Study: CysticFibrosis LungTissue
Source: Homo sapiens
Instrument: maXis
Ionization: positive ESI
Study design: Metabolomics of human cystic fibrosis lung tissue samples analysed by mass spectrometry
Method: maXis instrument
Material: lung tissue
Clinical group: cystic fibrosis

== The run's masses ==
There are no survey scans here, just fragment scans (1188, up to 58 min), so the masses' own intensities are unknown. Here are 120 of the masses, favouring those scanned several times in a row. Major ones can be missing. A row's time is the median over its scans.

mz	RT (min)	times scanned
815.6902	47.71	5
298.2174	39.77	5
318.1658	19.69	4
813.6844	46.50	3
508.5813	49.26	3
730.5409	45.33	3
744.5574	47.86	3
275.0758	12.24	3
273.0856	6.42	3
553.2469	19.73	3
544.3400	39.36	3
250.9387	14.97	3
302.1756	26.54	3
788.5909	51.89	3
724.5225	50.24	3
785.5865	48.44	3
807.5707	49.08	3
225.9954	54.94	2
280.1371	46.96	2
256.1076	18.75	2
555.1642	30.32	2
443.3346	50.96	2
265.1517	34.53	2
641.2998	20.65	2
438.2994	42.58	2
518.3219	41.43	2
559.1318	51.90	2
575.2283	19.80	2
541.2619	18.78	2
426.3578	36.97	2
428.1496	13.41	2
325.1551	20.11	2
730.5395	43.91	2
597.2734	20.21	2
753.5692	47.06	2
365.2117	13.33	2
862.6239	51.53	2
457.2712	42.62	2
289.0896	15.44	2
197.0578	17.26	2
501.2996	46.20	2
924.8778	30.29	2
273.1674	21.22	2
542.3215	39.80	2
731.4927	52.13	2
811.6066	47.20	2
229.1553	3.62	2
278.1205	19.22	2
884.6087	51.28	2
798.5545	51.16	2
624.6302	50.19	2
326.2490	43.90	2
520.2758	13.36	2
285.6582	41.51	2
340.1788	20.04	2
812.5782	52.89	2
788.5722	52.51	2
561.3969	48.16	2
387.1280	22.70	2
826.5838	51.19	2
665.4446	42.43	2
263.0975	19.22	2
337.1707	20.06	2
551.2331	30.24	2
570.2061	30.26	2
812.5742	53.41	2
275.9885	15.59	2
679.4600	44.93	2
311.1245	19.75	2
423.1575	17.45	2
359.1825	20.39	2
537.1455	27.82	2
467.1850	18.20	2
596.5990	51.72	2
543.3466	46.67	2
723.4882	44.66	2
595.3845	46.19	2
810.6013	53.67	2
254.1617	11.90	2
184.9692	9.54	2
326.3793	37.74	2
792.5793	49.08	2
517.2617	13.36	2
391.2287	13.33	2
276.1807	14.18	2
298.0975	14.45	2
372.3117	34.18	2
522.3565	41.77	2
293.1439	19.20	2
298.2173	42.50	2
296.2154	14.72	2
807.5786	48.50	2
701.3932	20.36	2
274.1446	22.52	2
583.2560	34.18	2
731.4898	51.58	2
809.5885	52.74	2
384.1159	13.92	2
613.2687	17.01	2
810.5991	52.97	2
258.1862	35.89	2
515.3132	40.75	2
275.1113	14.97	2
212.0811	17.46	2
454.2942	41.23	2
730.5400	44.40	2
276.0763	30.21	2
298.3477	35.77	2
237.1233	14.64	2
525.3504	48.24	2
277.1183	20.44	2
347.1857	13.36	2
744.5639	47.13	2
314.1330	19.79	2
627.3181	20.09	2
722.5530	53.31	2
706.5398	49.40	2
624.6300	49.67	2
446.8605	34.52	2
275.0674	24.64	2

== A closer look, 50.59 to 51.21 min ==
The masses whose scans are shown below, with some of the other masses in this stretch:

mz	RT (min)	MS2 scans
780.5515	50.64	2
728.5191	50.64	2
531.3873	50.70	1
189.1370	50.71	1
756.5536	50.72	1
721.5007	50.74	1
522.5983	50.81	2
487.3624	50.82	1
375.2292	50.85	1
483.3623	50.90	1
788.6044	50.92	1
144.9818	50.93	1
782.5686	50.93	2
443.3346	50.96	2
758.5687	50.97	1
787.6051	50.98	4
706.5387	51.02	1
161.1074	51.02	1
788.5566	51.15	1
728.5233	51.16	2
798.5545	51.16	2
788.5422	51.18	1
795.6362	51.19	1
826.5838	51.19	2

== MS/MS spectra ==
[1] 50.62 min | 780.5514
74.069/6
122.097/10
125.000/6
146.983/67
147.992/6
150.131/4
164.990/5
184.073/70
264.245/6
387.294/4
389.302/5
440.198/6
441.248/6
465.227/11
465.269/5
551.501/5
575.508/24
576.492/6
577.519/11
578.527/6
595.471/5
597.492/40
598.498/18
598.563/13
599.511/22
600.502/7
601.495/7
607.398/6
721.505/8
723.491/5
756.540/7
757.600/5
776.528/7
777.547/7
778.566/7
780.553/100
Fragments: 184.073 C5H15NO4P+, 146.983 C4H4O4P+. Probably PC 36:5, C44H78NO8P, as [M+H]+. (p = 0.75)

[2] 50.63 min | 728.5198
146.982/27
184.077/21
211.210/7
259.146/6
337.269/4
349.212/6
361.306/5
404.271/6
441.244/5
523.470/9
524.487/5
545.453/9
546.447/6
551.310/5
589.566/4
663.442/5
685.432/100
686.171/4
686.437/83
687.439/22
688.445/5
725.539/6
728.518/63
Ion formula C38H76NNaO8P+; adduct and structure open. Another ion of the same compound would help confirm this. Much of the strong signal is not assigned to this ion.

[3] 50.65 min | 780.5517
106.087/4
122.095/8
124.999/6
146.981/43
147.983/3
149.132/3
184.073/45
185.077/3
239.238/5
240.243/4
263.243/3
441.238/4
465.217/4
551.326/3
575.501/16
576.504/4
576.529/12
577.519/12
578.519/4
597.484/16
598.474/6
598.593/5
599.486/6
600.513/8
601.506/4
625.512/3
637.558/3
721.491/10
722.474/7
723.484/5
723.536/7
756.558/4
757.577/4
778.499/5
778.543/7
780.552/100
Ion C44H79NO8P+, likely [M+H]+ of C44H78NO8P; structure open. (p = 0.83) Class: Glycerophospholipids.

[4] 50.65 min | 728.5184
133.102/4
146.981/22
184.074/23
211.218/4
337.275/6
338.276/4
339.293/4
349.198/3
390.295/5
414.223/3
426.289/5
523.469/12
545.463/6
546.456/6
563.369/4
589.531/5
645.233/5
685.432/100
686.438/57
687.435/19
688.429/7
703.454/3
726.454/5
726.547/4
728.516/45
Ion formula C38H76NNaO8P+; adduct and structure open. Another ion of the same compound would help confirm this. Much of the strong signal is not assigned to this ion.

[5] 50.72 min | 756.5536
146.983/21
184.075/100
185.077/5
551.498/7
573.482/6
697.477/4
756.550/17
Ion C42H79NO8P+, likely [M+H]+ of C42H78NO8P; structure open. (p = 0.92) Class: Glycerophospholipids.

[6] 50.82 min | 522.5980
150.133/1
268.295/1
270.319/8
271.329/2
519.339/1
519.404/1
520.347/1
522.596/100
Ion formula probably C36H76N+. (p = 0.68)

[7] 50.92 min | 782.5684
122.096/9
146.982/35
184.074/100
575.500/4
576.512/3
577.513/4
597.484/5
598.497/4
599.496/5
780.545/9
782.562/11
Ion formula probably C44H81NO8P+. (p = 0.70) Class: Glycerophospholipids.

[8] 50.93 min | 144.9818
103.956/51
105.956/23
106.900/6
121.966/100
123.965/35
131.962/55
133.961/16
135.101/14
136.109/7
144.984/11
Reads as inorganic or metal-containing ion. (p = 0.80)

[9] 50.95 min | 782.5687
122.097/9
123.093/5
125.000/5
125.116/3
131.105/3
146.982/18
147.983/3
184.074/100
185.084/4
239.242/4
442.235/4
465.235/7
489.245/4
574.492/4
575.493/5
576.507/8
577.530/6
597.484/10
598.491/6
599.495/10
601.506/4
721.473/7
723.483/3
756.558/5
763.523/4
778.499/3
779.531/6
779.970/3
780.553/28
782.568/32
Fragments: 756.558 C42H79NO8P+, 576.507 C33H71NO4P+, 125.000 C2H6O4P+, 122.097 C8H12N+. Ion formula probably C44H81NO8P+. (p = 0.70) Class: Glycerophospholipids.

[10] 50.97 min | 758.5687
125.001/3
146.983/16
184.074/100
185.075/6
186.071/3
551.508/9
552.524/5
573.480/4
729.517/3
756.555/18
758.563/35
Ion C42H81NO8P+, likely [M+H]+ of C42H80NO8P; structure open. (p = 0.94) Class: Glycerophospholipids.

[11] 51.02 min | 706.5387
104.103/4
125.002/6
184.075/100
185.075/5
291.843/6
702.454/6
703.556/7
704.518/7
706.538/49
Ion C38H77NO8P+, likely [M+H]+ of C38H76NO8P; structure open. (p = 0.94) Class: Glycerophospholipids.

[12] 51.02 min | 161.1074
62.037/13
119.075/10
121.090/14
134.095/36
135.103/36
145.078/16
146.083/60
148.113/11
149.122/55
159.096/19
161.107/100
Ion C10H13N2+, likely [M+H]+ of C10H12N2; structure open. (p = 0.74)

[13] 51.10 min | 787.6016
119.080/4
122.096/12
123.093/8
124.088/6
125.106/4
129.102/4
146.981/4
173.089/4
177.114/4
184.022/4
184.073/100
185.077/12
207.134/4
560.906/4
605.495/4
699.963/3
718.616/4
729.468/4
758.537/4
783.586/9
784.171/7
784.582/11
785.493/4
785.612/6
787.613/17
Assigned product ions: 184.073 C5H15NO4P+, 122.096 C8H12N+. Ion formula probably C43H84N2O8P+.

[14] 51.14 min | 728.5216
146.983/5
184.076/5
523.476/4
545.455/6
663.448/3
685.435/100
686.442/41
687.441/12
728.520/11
Ion formula probably C38H76NNaO8P+. Another ion of the same compound would help confirm this. Much of the strong signal is not assigned to this ion.

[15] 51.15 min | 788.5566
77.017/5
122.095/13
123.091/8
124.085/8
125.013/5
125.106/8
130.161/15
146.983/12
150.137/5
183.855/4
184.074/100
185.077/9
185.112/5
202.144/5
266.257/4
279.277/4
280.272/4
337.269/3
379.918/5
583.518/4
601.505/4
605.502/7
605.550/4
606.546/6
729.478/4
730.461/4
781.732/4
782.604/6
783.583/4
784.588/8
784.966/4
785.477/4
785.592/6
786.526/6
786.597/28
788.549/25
Ion formula probably C46H79NO7P+. Another ion of the same compound would help confirm this. (p = 0.53)

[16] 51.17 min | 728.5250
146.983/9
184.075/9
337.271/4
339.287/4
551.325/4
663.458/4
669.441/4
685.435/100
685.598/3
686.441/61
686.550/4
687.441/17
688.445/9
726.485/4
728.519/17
Ion formula probably C38H76NNaO8P+. Another ion of the same compound would help confirm this. Much of the strong signal is not assigned to this ion.

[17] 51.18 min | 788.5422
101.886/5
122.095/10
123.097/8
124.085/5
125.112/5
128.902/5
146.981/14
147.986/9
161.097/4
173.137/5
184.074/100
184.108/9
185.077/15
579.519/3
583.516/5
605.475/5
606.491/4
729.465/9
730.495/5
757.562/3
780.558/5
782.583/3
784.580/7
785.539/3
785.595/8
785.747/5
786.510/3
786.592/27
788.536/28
Fragments: 729.465 C39H70O10P+, 184.108 C6H19NO3P+, 147.986 C3H2NO6+, 122.095 C8H12N+. Ion formula probably C42H79NO10P+. (p = 0.53)

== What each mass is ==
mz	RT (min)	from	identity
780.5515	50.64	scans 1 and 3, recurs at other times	likely PC 36:5, C44H78NO8P [M+H]+ (perhaps background, or a peak's tail)
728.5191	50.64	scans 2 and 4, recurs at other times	probably C38H76NNaO8P+ (the spectrum may be mixed) (perhaps background, or a peak's tail)
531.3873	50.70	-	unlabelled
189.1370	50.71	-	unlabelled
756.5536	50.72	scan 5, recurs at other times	probably C42H78NO8P [M+H]+ (perhaps background, or a peak's tail)
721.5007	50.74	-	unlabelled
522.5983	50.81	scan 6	tentatively C36H76N+
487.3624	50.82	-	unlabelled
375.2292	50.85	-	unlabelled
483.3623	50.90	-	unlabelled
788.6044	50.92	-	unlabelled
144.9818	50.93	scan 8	probably an inorganic or metal-containing ion
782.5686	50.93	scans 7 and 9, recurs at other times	tentatively C44H81NO8P+ (perhaps background, or a peak's tail)
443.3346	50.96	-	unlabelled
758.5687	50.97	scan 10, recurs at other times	probably C42H80NO8P [M+H]+ (perhaps background, or a peak's tail)
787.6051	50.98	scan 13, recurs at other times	tentatively C43H84N2O8P+ (perhaps background, or a peak's tail)
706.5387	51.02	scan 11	probably C38H76NO8P [M+H]+
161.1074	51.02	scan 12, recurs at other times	probably C10H12N2 [M+H]+ (perhaps background, or a peak's tail)
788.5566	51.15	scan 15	tentatively C46H79NO7P+
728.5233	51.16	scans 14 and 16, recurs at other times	tentatively C38H76NNaO8P+ (the spectrum may be mixed) (perhaps background, or a peak's tail)
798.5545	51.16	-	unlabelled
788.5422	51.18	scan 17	tentatively C42H79NO10P+
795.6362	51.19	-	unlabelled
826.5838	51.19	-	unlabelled